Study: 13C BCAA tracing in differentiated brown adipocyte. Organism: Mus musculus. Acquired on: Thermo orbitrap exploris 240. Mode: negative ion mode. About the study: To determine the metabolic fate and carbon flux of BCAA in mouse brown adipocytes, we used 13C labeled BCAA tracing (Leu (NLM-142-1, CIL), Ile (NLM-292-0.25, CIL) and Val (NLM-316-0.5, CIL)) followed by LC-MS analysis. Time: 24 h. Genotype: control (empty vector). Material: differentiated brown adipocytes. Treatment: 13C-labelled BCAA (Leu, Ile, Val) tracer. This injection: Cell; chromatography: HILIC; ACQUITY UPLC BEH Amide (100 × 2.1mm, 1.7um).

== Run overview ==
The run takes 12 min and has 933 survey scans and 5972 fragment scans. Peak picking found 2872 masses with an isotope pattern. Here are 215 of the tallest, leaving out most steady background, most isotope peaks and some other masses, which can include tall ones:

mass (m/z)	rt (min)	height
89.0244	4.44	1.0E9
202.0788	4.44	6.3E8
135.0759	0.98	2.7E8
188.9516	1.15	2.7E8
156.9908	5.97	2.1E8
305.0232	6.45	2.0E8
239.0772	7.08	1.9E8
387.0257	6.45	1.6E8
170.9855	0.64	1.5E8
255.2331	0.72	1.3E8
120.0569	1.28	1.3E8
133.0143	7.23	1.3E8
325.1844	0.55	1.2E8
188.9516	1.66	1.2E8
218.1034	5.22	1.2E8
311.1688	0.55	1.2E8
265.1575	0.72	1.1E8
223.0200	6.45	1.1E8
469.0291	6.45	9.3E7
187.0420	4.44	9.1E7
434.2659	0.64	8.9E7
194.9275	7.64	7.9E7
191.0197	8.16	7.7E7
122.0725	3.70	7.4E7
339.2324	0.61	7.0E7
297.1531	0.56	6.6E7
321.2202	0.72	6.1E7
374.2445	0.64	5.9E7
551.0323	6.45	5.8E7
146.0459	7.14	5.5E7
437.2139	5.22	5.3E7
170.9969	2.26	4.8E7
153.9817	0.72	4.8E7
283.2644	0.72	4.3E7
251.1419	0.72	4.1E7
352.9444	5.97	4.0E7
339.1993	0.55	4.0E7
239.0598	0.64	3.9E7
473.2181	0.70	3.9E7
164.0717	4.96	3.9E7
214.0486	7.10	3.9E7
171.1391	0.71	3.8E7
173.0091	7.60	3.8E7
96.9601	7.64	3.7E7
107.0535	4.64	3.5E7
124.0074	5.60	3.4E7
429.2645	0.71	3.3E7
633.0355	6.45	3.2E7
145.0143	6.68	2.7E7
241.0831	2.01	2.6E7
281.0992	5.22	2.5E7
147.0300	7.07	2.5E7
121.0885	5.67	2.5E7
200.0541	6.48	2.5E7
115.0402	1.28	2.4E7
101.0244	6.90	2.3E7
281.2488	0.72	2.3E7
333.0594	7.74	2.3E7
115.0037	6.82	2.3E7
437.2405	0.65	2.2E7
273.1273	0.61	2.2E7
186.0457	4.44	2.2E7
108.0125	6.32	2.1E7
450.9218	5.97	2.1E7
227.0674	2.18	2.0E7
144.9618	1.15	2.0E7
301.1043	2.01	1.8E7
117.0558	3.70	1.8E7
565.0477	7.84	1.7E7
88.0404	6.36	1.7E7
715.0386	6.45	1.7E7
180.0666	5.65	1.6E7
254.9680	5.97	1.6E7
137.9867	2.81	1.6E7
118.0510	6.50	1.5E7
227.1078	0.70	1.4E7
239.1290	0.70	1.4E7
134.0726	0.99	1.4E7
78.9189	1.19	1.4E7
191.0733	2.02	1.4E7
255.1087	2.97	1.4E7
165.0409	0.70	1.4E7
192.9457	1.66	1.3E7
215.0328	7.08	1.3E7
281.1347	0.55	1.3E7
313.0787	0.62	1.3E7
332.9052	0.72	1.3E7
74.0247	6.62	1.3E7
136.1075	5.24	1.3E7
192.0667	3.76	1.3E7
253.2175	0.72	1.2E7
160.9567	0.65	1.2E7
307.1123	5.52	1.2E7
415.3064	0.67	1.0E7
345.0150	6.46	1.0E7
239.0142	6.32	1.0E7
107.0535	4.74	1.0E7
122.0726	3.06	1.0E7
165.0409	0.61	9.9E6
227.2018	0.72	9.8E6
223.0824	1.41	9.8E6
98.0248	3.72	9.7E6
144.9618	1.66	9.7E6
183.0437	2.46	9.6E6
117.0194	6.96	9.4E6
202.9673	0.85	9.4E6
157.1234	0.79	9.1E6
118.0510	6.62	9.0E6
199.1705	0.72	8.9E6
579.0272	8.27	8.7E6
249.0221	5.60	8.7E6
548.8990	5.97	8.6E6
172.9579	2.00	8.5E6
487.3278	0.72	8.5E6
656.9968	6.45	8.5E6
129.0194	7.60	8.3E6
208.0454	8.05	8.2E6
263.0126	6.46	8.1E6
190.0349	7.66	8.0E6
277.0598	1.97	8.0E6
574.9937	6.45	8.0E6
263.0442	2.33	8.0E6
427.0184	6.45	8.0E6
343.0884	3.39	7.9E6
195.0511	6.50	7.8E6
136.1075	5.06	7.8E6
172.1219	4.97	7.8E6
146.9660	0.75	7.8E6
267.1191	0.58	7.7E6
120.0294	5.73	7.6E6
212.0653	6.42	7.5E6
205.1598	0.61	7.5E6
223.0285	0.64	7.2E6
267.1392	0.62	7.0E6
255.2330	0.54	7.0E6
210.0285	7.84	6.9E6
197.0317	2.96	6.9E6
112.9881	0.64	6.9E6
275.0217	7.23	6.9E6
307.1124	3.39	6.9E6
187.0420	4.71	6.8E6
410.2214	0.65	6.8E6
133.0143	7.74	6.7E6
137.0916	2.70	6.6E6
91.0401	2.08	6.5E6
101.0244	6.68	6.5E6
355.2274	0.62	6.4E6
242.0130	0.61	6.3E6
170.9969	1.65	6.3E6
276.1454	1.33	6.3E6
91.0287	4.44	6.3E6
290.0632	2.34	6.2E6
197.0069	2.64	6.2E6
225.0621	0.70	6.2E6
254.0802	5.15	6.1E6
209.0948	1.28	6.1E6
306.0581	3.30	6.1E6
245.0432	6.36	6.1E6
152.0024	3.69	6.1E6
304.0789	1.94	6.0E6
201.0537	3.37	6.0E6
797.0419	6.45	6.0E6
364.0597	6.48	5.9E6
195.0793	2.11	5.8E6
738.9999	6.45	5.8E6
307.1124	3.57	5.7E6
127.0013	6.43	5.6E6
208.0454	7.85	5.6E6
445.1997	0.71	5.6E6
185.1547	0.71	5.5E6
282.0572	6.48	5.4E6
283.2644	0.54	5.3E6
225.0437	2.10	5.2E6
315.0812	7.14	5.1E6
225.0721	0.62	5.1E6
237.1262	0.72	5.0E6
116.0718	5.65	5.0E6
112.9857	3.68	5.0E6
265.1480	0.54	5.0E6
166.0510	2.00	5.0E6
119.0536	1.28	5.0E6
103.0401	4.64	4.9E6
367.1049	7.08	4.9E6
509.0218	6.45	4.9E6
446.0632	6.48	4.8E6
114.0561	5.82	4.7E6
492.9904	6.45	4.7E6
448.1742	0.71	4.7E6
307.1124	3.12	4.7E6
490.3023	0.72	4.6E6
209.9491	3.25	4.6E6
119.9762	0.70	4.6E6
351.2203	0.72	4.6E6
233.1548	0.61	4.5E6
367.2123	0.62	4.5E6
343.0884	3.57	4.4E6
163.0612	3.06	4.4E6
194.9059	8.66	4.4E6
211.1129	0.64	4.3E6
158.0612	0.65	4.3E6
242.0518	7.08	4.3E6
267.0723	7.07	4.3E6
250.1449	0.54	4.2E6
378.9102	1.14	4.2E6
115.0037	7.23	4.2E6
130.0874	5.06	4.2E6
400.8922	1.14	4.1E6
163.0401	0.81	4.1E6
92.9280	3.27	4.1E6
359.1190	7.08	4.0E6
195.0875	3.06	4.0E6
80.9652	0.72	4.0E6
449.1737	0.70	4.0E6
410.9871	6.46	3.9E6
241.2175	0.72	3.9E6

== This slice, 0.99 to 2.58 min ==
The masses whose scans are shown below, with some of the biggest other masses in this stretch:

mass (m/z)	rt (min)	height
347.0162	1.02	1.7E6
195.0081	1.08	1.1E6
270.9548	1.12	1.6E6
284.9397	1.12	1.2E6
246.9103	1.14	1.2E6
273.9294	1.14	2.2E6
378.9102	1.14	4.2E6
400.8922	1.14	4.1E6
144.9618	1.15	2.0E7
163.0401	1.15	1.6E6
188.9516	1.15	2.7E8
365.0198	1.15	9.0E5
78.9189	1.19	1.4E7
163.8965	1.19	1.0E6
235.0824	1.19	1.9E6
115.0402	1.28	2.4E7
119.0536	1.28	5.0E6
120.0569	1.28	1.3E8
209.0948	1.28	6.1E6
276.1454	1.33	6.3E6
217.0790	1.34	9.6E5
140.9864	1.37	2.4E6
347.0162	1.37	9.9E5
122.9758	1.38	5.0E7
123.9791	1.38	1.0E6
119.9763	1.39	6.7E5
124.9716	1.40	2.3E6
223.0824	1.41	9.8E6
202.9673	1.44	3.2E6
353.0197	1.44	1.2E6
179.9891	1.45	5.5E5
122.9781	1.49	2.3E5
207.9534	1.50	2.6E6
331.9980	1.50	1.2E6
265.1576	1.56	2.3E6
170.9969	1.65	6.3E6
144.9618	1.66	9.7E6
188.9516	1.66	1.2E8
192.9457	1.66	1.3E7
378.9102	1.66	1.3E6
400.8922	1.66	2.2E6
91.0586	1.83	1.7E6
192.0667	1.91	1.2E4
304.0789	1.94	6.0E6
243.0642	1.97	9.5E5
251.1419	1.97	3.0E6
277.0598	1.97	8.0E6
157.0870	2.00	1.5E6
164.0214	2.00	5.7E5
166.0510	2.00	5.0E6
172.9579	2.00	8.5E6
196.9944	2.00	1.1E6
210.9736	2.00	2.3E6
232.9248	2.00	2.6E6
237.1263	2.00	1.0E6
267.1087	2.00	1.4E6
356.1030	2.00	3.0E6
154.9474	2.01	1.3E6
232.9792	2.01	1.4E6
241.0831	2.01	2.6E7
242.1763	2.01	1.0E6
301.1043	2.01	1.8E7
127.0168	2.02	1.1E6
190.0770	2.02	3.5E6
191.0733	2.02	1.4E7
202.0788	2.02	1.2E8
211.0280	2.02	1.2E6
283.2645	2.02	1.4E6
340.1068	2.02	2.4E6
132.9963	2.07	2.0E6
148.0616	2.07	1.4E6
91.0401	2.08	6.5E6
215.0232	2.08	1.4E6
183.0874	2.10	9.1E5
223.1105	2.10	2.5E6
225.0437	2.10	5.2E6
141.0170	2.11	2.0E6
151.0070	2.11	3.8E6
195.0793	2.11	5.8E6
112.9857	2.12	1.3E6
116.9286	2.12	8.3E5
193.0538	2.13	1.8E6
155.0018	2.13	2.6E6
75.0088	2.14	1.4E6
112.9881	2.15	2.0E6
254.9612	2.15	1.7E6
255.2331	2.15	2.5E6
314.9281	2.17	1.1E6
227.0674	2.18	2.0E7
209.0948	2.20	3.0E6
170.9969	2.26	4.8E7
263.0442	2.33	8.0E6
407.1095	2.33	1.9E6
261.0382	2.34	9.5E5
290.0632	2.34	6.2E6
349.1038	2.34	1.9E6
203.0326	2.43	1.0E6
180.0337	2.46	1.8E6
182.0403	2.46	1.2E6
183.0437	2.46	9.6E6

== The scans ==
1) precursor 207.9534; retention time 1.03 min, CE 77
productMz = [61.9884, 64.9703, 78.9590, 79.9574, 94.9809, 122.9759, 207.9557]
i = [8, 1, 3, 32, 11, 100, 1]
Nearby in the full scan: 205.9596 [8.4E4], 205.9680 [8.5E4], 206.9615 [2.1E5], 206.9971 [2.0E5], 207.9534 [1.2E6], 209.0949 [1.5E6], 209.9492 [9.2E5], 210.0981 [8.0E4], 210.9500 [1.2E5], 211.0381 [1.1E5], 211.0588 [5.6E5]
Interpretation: Reads as inorganic or metal-containing ion. Confidence 0.80.

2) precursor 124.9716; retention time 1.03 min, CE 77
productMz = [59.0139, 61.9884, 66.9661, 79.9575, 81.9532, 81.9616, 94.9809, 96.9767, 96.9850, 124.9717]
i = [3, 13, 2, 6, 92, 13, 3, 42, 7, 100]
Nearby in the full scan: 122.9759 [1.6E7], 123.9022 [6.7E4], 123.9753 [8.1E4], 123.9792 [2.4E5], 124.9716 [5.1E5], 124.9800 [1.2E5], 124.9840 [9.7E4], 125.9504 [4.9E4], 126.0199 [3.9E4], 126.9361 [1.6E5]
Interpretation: Reads as inorganic or metal-containing ion. Confidence 0.80.

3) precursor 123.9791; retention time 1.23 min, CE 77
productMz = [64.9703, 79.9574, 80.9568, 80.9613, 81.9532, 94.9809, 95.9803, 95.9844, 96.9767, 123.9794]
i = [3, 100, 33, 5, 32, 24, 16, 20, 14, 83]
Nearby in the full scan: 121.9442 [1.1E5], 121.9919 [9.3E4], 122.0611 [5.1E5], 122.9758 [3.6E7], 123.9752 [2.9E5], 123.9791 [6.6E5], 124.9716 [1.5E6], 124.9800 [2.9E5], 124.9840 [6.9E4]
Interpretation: C2H3O4S-; most likely C2H4O4S as [M-H]-. No structure assigned. The selected precursor is its M+1 isotope peak. Confidence 0.93.

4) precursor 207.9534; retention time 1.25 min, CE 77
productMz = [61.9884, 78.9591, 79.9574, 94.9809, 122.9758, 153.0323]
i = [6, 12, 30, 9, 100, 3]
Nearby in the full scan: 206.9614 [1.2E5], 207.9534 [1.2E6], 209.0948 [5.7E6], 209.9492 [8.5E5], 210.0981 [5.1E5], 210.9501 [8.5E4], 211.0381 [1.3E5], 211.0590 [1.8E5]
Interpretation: Reads as inorganic or metal-containing ion. Confidence 0.80.

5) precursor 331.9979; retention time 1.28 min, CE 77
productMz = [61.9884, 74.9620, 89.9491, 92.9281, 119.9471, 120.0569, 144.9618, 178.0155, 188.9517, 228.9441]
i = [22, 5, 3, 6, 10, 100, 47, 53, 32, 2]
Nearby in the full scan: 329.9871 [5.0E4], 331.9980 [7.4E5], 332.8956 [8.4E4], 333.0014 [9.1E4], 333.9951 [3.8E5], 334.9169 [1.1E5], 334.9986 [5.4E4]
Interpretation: Reads as metal adduct ion. Confidence 0.51.

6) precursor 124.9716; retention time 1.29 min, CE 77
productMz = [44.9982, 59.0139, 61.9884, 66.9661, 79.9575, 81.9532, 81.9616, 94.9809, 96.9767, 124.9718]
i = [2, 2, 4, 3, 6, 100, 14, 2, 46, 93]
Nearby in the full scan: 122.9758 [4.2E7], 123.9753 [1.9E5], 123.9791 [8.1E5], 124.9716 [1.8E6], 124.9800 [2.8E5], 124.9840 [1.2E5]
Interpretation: Reads as inorganic or metal-containing ion. Confidence 0.80.

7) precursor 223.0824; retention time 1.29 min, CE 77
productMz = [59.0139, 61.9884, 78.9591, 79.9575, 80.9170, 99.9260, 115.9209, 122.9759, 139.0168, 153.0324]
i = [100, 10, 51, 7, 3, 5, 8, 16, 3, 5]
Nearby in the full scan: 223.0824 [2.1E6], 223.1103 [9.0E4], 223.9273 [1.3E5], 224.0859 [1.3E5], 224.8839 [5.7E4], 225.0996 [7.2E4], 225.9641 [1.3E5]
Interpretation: Composition C8H15O7-; not identified further. This scan alone may not settle the call. Confidence 0.95.
Chance of each structure for C7H14O5 [M+HCOO]-:
Methyl beta-Fucopyranoside, COC1OC(C)C(O)C(O)C1O, p=4%
beta-Digitalopyranose, COC1C(O)C(C)OC(O)C1O, p=3%
4-O-methyl-Rha, COC1C(C)OC(O)C(O)C1O, p=3%
other, p=90%
Annotated peaks:
59.0139 = C2H3O2-

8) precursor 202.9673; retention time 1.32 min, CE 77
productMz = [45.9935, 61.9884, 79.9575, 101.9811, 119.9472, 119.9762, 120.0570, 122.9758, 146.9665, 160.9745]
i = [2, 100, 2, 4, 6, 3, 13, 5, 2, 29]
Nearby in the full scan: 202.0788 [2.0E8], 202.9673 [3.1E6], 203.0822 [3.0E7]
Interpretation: Best ion formula, uncertain: C8H5Cl2O2-. This scan alone may not settle the call. Much of the strong signal is not assigned to this ion. The spectrum may be mixed.

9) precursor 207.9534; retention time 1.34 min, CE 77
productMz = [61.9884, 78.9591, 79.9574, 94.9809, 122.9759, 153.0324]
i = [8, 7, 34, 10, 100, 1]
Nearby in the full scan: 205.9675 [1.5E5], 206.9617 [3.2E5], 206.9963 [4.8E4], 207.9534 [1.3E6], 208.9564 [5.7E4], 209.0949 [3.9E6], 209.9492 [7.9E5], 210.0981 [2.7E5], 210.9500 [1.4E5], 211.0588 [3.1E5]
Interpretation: Reads as inorganic or metal-containing ion. Confidence 0.80.

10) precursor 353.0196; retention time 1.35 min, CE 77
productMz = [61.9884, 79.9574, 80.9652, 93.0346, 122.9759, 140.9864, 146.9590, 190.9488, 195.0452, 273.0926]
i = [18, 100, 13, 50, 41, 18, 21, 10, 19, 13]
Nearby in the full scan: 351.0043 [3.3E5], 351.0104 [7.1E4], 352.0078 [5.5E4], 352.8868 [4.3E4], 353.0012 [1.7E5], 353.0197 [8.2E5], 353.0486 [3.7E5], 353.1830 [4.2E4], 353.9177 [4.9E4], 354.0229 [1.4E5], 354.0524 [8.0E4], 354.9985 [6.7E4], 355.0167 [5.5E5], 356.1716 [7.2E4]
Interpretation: Low-mass fragments fit 93.0346 C6H5O-. Candidate ion formulas, none certain: C12H9N4O7S-, score 0.43.

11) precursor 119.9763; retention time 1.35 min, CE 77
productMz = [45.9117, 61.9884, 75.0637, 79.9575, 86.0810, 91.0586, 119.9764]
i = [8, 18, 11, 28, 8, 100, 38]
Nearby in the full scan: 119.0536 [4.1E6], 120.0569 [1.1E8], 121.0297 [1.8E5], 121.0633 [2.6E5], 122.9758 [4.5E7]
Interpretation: Best ion formula, uncertain: C2H2NO3S-. The spectrum may be mixed.

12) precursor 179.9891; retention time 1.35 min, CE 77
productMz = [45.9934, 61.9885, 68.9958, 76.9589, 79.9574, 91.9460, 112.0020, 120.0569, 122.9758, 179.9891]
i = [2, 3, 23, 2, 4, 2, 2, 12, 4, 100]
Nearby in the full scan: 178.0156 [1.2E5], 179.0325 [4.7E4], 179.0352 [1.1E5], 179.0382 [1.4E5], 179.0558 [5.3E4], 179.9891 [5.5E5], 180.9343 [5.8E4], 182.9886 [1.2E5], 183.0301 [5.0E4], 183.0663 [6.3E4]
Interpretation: Best ion formula, uncertain: C3F6NO-. This scan alone may not settle the call. Confidence 0.69.
Annotated peaks:
68.9958 = CF3-
179.9891 = precursor

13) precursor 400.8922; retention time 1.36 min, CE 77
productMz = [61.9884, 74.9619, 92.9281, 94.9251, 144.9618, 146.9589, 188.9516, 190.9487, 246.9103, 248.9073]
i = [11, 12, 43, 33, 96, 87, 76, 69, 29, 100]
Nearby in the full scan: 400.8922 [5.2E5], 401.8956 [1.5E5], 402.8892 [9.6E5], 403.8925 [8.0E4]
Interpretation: Reads as inorganic or metal-containing ion. Confidence 0.80.

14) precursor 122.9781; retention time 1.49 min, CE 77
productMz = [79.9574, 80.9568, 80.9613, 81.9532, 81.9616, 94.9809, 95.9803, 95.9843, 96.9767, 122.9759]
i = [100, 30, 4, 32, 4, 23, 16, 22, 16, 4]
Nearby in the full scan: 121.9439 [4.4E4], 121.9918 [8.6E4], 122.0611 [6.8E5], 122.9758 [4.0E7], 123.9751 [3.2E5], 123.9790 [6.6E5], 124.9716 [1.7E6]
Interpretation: Reads as inorganic or metal-containing ion. Confidence 0.80.

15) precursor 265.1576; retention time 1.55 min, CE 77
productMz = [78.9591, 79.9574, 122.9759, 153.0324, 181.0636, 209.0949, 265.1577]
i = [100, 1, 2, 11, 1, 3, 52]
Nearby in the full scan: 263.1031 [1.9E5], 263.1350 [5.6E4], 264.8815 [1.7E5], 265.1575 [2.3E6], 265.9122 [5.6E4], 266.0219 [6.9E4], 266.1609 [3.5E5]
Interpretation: C12H26O4P-; most likely C12H27O4P as [M-H]-. No structure assigned. Confidence 1.00.
Chance of each structure for C12H27O4P [M-H]-:
Tributyl phosphate, CCCCOP(=O)(OCCCC)OCCCC, p=26%
butyl octyl hydrogen phosphate, CCCCCCCCOP(=O)(O)OCCCC, p=8%
other, p=66%
Annotated peaks:
78.9591 = O3P-
153.0324 = C4H10O4P-
265.1577 = precursor

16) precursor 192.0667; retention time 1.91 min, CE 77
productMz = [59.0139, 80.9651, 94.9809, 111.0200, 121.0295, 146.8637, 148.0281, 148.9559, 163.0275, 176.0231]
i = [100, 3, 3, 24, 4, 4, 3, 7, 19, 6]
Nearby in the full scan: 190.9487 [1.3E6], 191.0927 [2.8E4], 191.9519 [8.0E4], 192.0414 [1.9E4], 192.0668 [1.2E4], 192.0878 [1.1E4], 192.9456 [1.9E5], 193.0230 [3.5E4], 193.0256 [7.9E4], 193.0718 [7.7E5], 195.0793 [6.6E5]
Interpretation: Low-mass fragments fit 59.0139 C2H3O2-. The spectrum may be mixed.

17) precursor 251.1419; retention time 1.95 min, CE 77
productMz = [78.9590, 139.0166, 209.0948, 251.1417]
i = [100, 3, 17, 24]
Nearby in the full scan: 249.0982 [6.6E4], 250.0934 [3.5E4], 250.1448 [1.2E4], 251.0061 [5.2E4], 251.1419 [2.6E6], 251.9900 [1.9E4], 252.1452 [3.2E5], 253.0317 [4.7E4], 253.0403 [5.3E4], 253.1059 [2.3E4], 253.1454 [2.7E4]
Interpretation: C11H24O4P-; most likely C11H25O4P as [M-H]-. No structure assigned. Confidence 0.99.
Chance of each structure for C11H25O4P [M-H]-:
octyl propan-2-yl hydrogen phosphate, CCCCCCCCOP(=O)(O)OC(C)C, p=17%
CCCCC(CC)COP(=O)(O)OC(C)C (in silico), p=6%
other, p=77%
Annotated peaks:
78.9590 = O3P-
209.0948 = C8H18O4P-
251.1417 = precursor

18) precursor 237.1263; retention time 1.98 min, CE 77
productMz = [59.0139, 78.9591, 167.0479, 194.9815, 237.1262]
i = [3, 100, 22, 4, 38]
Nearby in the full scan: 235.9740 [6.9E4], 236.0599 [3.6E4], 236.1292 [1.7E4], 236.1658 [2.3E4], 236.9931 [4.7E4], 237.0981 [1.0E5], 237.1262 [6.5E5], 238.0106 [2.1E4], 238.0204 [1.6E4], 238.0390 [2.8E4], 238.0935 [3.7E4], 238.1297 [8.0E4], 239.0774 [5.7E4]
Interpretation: C10H22O4P-; most likely C10H23O4P as [M-H]-. No structure assigned. Confidence 0.99.
Annotated peaks:
78.9591 = O3P-
167.0479 = C5H12O4P-
237.1262 = precursor

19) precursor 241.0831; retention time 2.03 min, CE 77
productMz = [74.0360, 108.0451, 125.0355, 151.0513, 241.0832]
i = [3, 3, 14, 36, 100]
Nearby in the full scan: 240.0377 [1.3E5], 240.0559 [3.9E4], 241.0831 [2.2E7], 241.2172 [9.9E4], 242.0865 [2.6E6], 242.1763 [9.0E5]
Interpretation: Composition C10H13N2O5-; not identified further. Confidence 1.00.
Annotated peaks:
108.0451 = C6H6NO-
125.0355 = C5H5N2O2-
151.0513 = C7H7N2O2-
241.0832 = precursor

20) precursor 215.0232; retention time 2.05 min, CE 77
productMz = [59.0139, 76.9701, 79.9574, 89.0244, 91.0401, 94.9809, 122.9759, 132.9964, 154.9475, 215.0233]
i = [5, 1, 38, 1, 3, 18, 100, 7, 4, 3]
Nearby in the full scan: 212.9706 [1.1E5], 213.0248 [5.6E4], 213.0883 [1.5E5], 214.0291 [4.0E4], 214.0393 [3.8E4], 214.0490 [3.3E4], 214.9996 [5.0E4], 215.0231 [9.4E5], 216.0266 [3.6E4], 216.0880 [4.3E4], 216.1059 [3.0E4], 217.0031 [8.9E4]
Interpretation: C5H11O7S-; most likely C5H12O7S as [M-H]-. No structure assigned. Confidence 0.84.
Annotated peaks:
59.0139 = C2H3O2-
94.9809 = CH3O3S-
122.9759 = C2H3O4S-
132.9964 = C4H5O3S-
215.0233 = precursor

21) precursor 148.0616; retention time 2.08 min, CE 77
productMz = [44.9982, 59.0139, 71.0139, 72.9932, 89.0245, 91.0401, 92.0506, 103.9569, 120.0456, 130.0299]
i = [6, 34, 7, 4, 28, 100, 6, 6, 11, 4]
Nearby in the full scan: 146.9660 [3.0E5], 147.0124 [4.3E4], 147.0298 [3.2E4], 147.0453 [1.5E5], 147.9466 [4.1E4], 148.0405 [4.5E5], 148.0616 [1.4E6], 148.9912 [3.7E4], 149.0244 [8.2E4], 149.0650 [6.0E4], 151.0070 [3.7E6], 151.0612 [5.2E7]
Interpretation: C5H10NO4-; most likely C5H11NO4 as [M-H]-. No structure assigned. Confidence 0.86.
Chance of each structure for C5H11NO4 [M-H]-:
N-(2,3-dihydroxypropoxymethyl)formamide, O=CNCOCC(O)CO, p=17%
2,3-dihydroxypropyl N-methylcarbamate, CNC(=O)OCC(O)CO, p=6%
1,3-dihydroxypropan-2-yl N-methylcarbamate, CNC(=O)OC(CO)CO, p=6%
other, p=71%
Annotated peaks:
44.9982 = CHO2-
59.0139 = C2H3O2-
71.0139 = C3H3O2-
89.0245 = C3H5O3-
91.0401 = C3H7O3-

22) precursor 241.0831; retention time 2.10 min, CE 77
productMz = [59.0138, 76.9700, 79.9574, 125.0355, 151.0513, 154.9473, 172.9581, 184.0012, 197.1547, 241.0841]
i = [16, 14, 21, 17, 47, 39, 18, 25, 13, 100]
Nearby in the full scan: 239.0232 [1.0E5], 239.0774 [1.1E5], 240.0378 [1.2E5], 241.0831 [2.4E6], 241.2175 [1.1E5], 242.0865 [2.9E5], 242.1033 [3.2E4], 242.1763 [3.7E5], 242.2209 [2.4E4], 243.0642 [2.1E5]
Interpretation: Composition C10H13N2O5-; not identified further.

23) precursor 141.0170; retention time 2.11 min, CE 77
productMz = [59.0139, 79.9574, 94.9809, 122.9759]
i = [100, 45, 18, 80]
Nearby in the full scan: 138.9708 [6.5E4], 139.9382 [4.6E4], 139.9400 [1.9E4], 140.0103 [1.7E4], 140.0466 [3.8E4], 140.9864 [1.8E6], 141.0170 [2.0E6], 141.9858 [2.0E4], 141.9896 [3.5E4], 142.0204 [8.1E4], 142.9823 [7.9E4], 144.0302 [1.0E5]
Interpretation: Reads as inorganic or metal-containing ion. Confidence 0.80.

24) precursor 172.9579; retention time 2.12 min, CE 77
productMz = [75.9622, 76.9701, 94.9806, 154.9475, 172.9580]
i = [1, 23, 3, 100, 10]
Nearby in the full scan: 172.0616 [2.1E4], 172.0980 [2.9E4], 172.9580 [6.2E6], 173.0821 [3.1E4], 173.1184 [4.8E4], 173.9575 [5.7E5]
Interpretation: Reads as inorganic or metal-containing ion. Confidence 0.80.

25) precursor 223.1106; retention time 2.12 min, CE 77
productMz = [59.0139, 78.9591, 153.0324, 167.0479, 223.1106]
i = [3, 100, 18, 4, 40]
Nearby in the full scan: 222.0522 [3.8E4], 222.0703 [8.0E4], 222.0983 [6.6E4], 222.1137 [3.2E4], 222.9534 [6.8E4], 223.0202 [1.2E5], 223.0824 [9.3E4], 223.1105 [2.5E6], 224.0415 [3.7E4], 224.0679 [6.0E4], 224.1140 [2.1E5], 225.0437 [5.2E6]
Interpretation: C9H20O4P-; most likely C9H21O4P as [M-H]-. No structure assigned. Confidence 0.99.
Annotated peaks:
78.9591 = O3P-
153.0324 = C4H10O4P-
223.1106 = precursor

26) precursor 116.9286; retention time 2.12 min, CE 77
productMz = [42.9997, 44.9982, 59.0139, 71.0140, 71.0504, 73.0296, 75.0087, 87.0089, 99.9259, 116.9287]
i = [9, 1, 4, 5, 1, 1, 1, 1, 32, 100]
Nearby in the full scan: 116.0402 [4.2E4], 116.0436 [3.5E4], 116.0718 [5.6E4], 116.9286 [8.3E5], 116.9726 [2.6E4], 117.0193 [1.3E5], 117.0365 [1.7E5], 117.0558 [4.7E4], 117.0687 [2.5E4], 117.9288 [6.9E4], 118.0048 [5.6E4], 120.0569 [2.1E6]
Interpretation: No confident match or formula.

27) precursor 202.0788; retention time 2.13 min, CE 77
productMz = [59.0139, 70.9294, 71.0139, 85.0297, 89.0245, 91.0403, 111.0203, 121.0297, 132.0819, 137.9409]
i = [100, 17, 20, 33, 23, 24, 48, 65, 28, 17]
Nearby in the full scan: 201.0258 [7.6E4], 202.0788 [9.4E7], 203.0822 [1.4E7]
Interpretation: No annotation.

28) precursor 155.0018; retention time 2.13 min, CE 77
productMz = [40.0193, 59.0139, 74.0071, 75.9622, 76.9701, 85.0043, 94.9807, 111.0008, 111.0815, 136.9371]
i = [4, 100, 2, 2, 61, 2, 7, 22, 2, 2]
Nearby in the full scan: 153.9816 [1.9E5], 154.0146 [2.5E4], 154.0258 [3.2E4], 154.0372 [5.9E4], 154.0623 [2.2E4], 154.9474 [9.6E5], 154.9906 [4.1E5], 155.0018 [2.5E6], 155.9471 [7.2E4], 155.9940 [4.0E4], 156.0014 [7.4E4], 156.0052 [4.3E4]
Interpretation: [M+CH3COO]- of CH4O3S; best candidate, uncertain: Methanesulfonic acid, CS(=O)(=O)O. This ion alone may not settle the call. Confidence 0.57.
Annotated peaks:
59.0139 = C2H3O2-
76.9701 = CHO2S-
94.9807 = CH3O3S-

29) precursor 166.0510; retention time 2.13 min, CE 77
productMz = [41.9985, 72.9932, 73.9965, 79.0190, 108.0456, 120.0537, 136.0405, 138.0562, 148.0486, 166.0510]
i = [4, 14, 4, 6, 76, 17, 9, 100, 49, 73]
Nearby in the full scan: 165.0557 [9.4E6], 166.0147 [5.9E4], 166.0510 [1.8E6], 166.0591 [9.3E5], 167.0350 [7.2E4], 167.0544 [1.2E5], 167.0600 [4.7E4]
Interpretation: Losses from the precursor: CO to 138.0562. Low-mass fragments fit 138.0562 C7H8NO2-, 108.0456 C6H6NO-, 79.0190 C5H3O-, 72.9932 C2HO3-.

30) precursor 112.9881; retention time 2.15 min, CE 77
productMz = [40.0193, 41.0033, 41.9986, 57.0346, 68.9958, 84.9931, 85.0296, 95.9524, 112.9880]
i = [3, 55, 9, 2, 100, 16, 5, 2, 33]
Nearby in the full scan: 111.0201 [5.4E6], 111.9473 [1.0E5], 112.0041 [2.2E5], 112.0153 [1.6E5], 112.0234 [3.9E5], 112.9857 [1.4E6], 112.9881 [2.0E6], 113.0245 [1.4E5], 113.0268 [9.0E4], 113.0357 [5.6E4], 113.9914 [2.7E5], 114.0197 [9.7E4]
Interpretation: C4HO4-; most likely C4H2O4 as [M-H]-. No structure assigned.

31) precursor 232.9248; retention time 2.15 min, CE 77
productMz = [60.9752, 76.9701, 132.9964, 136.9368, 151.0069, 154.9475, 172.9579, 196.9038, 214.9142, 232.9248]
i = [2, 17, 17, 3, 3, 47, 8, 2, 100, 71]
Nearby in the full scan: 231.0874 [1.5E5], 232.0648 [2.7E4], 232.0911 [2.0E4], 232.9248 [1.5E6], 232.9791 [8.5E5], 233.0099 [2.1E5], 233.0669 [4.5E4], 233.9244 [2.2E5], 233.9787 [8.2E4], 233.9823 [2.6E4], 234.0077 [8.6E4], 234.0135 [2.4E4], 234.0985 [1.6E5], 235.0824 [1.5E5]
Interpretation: Reads as inorganic or metal-containing ion. Confidence 0.80.

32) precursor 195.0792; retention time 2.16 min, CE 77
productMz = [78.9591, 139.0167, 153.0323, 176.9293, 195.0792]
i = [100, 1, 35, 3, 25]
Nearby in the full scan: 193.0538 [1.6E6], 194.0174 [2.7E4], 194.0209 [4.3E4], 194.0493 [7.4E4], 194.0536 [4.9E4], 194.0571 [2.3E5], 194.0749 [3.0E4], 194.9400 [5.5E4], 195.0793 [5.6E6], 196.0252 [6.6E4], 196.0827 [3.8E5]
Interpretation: C7H16O4P-; most likely C7H17O4P as [M-H]-. No structure assigned. Confidence 0.98.
Chance of each structure for C7H17O4P [M-H]-:
2-methylpropyl propan-2-yl hydrogen phosphate, CC(C)COP(=O)(O)OC(C)C, p=34%
butyl propan-2-yl hydrogen phosphate, CCCCOP(=O)(O)OC(C)C, p=5%
other, p=61%
Annotated peaks:
78.9591 = O3P-
153.0323 = C4H10O4P-
195.0792 = precursor

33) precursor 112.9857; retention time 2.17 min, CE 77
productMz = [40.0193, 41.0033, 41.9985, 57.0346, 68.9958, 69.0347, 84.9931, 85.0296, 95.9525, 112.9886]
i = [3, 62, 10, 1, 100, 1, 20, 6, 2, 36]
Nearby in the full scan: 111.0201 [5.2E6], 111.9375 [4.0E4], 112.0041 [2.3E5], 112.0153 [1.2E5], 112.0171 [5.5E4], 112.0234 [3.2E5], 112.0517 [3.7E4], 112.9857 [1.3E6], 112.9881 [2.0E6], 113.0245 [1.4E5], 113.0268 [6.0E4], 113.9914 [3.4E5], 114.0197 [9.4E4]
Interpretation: Losses from the precursor: CO2 to 68.9958. Low-mass fragments fit 41.0033 C2HO-.

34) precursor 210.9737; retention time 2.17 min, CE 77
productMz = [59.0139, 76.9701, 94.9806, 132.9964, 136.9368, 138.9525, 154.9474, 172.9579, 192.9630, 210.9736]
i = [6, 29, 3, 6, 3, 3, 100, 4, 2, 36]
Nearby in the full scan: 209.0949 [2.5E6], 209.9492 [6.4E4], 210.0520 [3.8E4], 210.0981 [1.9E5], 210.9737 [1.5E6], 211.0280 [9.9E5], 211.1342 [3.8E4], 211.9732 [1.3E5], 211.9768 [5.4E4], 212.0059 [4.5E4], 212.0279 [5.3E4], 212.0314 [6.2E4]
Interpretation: Reads as inorganic or metal-containing ion. Confidence 0.80.

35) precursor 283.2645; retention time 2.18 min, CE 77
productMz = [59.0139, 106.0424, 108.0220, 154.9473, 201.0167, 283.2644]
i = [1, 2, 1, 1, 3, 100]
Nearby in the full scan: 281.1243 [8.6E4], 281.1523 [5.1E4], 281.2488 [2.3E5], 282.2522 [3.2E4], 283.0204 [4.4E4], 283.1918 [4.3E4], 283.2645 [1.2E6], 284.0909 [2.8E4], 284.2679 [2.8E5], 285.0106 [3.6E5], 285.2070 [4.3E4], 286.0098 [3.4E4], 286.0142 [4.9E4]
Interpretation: Composition C18H35O2-; not identified further.

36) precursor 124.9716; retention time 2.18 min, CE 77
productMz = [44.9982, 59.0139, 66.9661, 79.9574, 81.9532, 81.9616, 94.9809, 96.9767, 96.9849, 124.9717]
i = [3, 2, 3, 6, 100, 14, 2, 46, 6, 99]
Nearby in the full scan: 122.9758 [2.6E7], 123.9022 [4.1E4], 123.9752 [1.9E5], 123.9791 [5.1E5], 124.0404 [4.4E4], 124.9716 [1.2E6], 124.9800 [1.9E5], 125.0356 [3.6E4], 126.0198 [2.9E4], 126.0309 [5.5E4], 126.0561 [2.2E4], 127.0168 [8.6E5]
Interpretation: Reads as inorganic or metal-containing ion. Confidence 0.80.

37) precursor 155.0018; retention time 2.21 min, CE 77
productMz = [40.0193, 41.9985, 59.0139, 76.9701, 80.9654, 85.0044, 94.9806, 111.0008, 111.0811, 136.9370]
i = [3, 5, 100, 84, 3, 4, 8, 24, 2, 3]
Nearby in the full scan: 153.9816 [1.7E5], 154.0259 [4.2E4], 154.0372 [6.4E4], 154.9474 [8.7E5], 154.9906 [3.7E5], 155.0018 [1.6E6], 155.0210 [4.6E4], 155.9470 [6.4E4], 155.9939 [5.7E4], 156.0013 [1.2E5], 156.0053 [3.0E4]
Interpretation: Best ion formula, uncertain: C3H7O5S-. The call may need more than this one scan. Confidence 0.84.
Chance of each structure for C3H8O5S [M-H]-:
LLQ, O=S(=O)(O)CC(O)CO, p=45%
2,2-dihydroxypropane-1-sulfonic acid, CC(O)(O)CS(=O)(=O)O, p=3%
other, p=52%
Annotated peaks:
59.0139 = C2H3O2-
76.9701 = CHO2S-
94.9806 = CH3O3S-

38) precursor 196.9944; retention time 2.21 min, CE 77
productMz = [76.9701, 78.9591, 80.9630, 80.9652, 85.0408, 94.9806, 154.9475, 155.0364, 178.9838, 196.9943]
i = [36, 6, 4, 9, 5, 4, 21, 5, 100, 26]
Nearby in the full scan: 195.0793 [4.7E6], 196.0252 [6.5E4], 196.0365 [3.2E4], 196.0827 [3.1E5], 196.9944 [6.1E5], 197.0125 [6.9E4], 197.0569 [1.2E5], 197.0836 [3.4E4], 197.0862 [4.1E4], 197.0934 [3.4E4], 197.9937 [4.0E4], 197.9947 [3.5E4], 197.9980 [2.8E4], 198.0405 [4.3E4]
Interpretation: Reads as inorganic or metal-containing ion. Confidence 0.80.

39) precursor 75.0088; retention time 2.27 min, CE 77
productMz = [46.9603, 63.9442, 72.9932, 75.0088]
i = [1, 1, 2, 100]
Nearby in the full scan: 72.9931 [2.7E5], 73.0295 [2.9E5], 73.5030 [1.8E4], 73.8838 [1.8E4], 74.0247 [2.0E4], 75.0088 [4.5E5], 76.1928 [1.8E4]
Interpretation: C2H3O3-; most likely C2H4O3 as [M-H]-. No structure assigned.

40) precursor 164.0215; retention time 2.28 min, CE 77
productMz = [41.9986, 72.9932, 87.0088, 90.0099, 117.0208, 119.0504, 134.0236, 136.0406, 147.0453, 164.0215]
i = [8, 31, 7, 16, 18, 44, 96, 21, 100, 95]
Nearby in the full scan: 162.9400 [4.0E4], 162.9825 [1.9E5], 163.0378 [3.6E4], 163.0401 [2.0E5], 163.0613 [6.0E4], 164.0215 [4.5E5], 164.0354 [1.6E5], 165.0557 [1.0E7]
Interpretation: Composition C5H2N5O2-; not identified further.

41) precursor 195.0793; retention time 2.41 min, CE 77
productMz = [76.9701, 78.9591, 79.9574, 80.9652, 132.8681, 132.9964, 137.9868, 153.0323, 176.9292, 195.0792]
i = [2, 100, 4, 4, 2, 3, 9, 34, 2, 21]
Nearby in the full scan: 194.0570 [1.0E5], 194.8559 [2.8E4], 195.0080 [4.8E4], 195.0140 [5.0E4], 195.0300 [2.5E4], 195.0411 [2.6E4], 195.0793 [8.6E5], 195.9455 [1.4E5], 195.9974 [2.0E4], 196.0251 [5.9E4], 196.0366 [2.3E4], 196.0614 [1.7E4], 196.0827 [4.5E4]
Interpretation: C7H16O4P-; most likely C7H17O4P as [M-H]-. No structure assigned. Confidence 0.98.
Chance of each structure for C7H17O4P [M-H]-:
2-methylpropyl propan-2-yl hydrogen phosphate, CC(C)COP(=O)(O)OC(C)C, p=34%
butyl propan-2-yl hydrogen phosphate, CCCCOP(=O)(O)OC(C)C, p=5%
other, p=61%
Annotated peaks:
78.9591 = O3P-
153.0323 = C4H10O4P-
195.0792 = precursor

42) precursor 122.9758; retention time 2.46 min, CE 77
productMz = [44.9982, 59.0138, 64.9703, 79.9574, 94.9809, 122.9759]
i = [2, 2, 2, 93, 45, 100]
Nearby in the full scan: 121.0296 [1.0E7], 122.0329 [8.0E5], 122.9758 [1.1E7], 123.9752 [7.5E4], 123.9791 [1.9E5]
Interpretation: C2H3O4S-; most likely C2H4O4S as [M-H]-. No structure assigned. Confidence 1.00. Class: Organic sulfonic acids and derivatives.
Chance of each structure for C2H4O4S [M-H]-:
Sulfoacetaldehyde, O=CCS(=O)(=O)O, p=48%
oxirane-2-sulfonic acid, O=S(=O)(O)C1CO1, p=4%
other, p=48%
Annotated peaks:
94.9809 = CH3O3S-
122.9759 = precursor

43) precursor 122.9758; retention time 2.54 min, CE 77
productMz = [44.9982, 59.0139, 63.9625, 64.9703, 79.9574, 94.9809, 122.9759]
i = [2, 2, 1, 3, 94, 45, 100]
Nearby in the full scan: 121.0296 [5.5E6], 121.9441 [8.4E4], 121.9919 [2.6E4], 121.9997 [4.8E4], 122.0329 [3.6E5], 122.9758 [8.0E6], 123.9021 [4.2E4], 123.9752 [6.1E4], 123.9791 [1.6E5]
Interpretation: C2H3O4S-; most likely C2H4O4S as [M-H]-. No structure assigned. Confidence 1.00.
Chance of each structure for C2H4O4S [M-H]-:
Sulfoacetaldehyde, O=CCS(=O)(=O)O, p=48%
oxirane-2-sulfonic acid, O=S(=O)(O)C1CO1, p=4%
other, p=48%
Annotated peaks:
94.9809 = CH3O3S-
122.9759 = precursor

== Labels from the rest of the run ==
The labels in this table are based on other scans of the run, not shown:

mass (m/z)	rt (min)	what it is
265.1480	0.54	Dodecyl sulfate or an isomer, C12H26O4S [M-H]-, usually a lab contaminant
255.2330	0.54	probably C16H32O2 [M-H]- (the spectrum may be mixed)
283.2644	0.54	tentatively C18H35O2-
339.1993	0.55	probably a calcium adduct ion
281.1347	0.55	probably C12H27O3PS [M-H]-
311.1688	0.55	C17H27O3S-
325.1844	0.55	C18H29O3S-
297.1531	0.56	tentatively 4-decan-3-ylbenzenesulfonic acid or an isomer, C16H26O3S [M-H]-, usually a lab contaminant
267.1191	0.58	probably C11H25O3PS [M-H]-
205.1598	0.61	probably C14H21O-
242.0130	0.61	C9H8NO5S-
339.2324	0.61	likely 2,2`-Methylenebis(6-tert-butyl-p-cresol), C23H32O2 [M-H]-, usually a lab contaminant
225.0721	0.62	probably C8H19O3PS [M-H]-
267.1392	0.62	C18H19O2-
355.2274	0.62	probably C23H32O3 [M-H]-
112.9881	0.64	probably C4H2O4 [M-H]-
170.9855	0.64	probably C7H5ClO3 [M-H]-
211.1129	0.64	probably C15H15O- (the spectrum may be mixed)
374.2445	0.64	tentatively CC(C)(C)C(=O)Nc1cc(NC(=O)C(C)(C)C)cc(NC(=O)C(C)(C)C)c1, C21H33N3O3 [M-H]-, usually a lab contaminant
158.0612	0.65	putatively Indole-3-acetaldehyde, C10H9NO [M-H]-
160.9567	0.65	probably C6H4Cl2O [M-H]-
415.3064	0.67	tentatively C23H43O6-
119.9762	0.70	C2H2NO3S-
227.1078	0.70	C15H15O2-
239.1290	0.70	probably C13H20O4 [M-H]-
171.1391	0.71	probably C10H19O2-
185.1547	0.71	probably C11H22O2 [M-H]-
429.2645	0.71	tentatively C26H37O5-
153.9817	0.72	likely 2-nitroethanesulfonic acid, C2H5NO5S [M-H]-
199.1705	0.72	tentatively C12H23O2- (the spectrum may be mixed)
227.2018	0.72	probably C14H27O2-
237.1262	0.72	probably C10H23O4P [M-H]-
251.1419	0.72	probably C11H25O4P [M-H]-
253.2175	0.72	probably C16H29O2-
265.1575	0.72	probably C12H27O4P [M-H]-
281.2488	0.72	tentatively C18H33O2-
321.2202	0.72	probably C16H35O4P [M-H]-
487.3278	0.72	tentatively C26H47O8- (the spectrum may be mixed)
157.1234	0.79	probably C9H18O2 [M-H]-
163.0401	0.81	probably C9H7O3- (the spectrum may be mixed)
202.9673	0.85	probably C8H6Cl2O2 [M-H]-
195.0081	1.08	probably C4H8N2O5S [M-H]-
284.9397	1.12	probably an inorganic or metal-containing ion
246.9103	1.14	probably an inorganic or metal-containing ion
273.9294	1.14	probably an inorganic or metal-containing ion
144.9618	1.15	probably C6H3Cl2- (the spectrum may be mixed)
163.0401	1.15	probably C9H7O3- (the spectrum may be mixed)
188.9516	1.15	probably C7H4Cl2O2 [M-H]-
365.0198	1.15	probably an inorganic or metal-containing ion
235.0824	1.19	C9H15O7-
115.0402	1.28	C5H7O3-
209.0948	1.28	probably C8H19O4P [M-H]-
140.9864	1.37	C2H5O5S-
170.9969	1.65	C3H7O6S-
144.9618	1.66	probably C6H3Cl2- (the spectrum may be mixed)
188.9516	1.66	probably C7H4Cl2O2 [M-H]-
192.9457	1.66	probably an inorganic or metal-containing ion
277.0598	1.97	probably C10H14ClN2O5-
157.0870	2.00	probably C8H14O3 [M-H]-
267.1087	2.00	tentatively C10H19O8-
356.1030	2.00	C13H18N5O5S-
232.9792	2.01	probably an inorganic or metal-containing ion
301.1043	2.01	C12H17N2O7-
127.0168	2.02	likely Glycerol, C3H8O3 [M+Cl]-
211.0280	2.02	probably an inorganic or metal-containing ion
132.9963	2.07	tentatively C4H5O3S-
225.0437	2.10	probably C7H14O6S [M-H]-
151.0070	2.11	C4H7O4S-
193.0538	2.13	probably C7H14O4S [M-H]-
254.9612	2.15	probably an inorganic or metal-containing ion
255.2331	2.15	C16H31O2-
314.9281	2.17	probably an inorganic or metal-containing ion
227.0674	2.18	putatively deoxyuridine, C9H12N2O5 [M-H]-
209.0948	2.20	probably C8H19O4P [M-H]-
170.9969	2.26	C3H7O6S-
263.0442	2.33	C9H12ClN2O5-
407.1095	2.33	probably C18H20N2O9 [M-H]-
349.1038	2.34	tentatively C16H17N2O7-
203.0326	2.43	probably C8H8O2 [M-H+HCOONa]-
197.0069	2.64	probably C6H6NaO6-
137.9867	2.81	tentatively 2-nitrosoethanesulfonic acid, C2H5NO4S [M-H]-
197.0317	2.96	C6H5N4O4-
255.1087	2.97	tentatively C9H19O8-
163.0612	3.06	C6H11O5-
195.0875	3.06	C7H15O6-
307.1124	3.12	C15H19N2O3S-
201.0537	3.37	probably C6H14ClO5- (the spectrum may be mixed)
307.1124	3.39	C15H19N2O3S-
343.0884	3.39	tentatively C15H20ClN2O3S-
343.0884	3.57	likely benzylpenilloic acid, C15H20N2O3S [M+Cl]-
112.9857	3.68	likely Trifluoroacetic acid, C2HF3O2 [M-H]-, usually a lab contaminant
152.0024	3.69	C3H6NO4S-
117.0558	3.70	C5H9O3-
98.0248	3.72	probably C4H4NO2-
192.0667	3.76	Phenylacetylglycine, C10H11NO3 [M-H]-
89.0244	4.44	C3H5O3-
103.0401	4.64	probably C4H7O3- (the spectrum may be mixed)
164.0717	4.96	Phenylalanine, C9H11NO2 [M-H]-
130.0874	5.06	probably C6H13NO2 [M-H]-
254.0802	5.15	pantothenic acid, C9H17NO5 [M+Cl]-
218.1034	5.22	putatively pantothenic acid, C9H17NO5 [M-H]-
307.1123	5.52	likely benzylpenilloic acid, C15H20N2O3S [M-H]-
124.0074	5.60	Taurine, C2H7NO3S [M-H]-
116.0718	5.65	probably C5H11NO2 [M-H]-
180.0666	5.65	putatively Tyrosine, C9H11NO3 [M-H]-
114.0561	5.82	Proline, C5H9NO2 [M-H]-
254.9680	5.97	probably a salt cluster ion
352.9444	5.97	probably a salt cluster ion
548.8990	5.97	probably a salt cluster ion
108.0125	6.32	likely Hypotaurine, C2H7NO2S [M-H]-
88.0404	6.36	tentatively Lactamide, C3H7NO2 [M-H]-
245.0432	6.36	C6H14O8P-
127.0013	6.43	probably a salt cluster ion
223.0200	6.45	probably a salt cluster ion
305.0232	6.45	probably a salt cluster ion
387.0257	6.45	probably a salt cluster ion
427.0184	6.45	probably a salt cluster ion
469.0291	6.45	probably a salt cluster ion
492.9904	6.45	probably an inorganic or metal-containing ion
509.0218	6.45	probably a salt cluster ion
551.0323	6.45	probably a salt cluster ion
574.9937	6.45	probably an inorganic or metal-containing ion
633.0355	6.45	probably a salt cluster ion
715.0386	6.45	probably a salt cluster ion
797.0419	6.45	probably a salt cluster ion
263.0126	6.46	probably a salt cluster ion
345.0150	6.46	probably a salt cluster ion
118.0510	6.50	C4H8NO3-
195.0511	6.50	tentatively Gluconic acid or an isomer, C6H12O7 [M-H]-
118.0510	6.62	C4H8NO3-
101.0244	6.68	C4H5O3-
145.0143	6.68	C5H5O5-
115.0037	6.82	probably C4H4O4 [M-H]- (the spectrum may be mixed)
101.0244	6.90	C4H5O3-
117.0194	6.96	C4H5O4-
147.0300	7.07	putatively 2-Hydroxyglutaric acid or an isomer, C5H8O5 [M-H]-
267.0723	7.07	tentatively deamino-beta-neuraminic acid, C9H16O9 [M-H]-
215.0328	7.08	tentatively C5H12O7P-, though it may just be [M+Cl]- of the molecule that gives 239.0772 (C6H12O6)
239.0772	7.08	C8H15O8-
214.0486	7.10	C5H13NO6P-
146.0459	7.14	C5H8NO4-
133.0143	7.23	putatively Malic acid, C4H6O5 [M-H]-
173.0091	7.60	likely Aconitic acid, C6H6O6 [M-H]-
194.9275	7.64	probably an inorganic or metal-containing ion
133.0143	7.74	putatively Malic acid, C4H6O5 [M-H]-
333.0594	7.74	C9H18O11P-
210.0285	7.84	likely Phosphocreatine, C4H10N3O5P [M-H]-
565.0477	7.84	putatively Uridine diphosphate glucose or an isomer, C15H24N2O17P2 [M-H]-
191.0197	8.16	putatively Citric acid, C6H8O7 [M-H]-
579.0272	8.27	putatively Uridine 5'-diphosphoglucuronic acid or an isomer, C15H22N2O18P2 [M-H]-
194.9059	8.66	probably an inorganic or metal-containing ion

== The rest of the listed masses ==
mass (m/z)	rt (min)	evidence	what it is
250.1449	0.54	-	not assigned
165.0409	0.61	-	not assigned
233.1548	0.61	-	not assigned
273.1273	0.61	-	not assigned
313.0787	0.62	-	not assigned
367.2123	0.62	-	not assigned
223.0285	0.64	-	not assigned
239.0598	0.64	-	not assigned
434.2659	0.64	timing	probably [M+CH3COO]- of the molecule that gives 374.2445 (C21H33N3O3), usually a lab contaminant
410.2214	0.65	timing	probably [M+Cl]- of the molecule that gives 374.2445 (C21H33N3O3), usually a lab contaminant
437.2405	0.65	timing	probably [M+NO3]- of the molecule that gives 374.2445 (C21H33N3O3), usually a lab contaminant
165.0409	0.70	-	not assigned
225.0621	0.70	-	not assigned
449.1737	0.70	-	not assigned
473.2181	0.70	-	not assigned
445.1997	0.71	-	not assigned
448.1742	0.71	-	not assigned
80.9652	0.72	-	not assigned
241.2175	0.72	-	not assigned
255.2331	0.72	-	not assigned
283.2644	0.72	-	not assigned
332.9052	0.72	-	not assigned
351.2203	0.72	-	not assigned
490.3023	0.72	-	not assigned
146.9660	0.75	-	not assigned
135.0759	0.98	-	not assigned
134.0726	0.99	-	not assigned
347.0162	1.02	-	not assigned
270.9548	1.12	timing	probably [M-H+CH3COONa]- of the molecule that gives 188.9516 (C7H4Cl2O2)
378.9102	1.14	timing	probably [2M-H]- of the molecule that gives 188.9516 (C7H4Cl2O2)
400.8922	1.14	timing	probably [2M+Na-2H]- of the molecule that gives 188.9516 (C7H4Cl2O2)
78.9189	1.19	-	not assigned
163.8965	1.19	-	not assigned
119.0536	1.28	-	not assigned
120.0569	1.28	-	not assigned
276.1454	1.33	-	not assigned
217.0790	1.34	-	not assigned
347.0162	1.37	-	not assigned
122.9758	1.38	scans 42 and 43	probably C2H4O4S [M-H]-
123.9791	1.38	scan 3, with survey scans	probably an isotope peak of 122.9758
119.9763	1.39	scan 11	tentatively C2H2NO3S- (the spectrum may be mixed)
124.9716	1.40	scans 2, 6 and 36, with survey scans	probably an isotope peak of 122.9758
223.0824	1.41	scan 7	probably C8H15O7-
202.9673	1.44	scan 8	tentatively C8H5Cl2O2- (the spectrum may be mixed)
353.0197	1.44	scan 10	not assigned
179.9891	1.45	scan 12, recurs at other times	tentatively C3F6NO- (perhaps background, or a peak's tail)
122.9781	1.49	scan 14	probably an inorganic or metal-containing ion
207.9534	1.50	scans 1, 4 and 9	probably an inorganic or metal-containing ion
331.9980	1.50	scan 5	probably a metal adduct ion
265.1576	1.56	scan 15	probably C12H27O4P [M-H]-
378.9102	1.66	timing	probably [2M-H]- of the molecule that gives 188.9516 (C7H4Cl2O2)
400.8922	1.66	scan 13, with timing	probably [2M+Na-2H]- of the molecule that gives 188.9516 (C7H4Cl2O2)
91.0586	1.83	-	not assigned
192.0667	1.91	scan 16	not assigned
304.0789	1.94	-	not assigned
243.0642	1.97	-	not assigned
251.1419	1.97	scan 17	probably C11H25O4P [M-H]-
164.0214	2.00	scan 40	probably C5H2N5O2-
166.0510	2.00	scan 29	not assigned
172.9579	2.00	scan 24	probably an inorganic or metal-containing ion
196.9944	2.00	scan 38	probably an inorganic or metal-containing ion
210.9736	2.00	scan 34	probably an inorganic or metal-containing ion
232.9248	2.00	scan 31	probably an inorganic or metal-containing ion
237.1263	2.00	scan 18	probably C10H23O4P [M-H]-
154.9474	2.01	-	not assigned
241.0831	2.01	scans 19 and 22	C10H13N2O5-
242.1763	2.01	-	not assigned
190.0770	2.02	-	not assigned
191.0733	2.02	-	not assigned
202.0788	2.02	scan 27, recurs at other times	not assigned (perhaps background, or a peak's tail)
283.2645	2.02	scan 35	probably C18H35O2-
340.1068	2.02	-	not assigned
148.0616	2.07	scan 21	probably C5H11NO4 [M-H]-
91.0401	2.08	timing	probably [M-H]- of the molecule that gives 127.0168 (likely Glycerol)
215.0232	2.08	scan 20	probably C5H12O7S [M-H]-
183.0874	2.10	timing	probably [2M-H]- of the molecule that gives 127.0168 (likely Glycerol)
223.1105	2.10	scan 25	probably C9H21O4P [M-H]-
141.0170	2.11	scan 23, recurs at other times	probably an inorganic or metal-containing ion (perhaps background, or a peak's tail)
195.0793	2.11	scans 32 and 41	probably C7H17O4P [M-H]-
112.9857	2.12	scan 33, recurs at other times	not assigned (perhaps background, or a peak's tail)
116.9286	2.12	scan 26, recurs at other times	not assigned (perhaps background, or a peak's tail)
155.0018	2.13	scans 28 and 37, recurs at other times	tentatively Methanesulfonic acid, CH4O3S [M+CH3COO]-, usually a lab contaminant (perhaps background, or a peak's tail)
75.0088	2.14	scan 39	probably C2H4O3 [M-H]-
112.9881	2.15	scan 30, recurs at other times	probably C4H2O4 [M-H]- (perhaps background, or a peak's tail)
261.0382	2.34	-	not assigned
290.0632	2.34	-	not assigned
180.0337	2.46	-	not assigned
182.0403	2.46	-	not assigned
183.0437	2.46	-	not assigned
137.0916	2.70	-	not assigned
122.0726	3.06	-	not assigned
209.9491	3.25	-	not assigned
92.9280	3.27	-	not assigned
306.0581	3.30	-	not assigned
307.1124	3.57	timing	probably [M-H]- of the molecule that gives 343.0884 (likely benzylpenilloic acid)
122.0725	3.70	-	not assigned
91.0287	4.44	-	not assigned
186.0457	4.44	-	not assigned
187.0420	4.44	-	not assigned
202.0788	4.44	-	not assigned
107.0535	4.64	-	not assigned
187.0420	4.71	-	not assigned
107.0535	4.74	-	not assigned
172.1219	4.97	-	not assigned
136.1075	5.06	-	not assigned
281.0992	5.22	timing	probably [M+NO3]- of the molecule that gives 218.1034 (putatively pantothenic acid)
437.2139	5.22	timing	probably [2M-H]- of the molecule that gives 218.1034 (putatively pantothenic acid)
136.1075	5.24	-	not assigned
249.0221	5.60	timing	probably [2M-H]- of the molecule that gives 124.0074 (Taurine)
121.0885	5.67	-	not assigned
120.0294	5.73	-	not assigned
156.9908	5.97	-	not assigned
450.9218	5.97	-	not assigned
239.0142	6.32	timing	probably [2M+Na-2H]- of the molecule that gives 108.0125 (likely Hypotaurine)
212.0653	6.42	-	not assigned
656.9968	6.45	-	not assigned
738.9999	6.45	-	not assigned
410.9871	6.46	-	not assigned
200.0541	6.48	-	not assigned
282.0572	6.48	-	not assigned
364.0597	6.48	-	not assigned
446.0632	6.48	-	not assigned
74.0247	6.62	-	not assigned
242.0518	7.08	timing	probably [M+NO3]- of the molecule that gives 239.0772 (C6H12O6)
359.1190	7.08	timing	probably [2M-H]- of the molecule that gives 239.0772 (C6H12O6)
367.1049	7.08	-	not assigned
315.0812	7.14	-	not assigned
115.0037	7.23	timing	probably [M-H-H2O]- of the molecule that gives 133.0143 (putatively Malic acid)
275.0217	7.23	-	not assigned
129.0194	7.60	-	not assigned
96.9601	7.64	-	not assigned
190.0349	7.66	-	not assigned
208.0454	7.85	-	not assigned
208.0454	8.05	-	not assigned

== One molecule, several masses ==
- At 0.64 min, 4 masses probably come from one molecule, tentatively CC(C)(C)C(=O)Nc1cc(NC(=O)C(C)(C)C)cc(NC(=O)C(C)(C)C)c1 (C21H33N3O3), usually a lab contaminant: 374.2445 [M-H]-, 434.2659 [M+CH3COO]-, 410.2214 [M+Cl]- and 437.2405 [M+NO3]-.
- At 1.15 min, 4 masses probably come from one molecule, C7H4Cl2O2: 188.9516 [M-H]-, 270.9548 [M-H+CH3COONa]-, 378.9102 [2M-H]- and 400.8922 [2M+Na-2H]-.
- At 1.66 min, 3 masses probably come from one molecule, C7H4Cl2O2: 188.9516 [M-H]-, 378.9102 [2M-H]- and 400.8922 [2M+Na-2H]-.
- At 2.02 min, 3 masses probably come from one molecule, likely Glycerol (C3H8O3): 127.0168 [M+Cl]-, 91.0401 [M-H]- and 183.0874 [2M-H]-.
- At 3.57 min, 2 masses probably come from one molecule, likely benzylpenilloic acid (C15H20N2O3S): 343.0884 [M+Cl]- and 307.1124 [M-H]-.
- At 5.22 min, 3 masses probably come from one molecule, putatively pantothenic acid (C9H17NO5): 218.1034 [M-H]-, 281.0992 [M+NO3]- and 437.2139 [2M-H]-.
- At 5.60 min, 2 masses probably come from one molecule, Taurine (C2H7NO3S): 124.0074 [M-H]- and 249.0221 [2M-H]-.
- At 6.32 min, 2 masses probably come from one molecule, likely Hypotaurine (C2H7NO2S): 108.0125 [M-H]- and 239.0142 [2M+Na-2H]-.
- At 7.08 min, 3 masses probably come from one molecule, C6H12O6: 239.0772 [M+CH3COO]-, 242.0518 [M+NO3]- and 359.1190 [2M-H]-.
- At 7.23 min, 2 masses probably come from one molecule, putatively Malic acid (C4H6O5): 133.0143 [M-H]- and 115.0037 [M-H-H2O]-.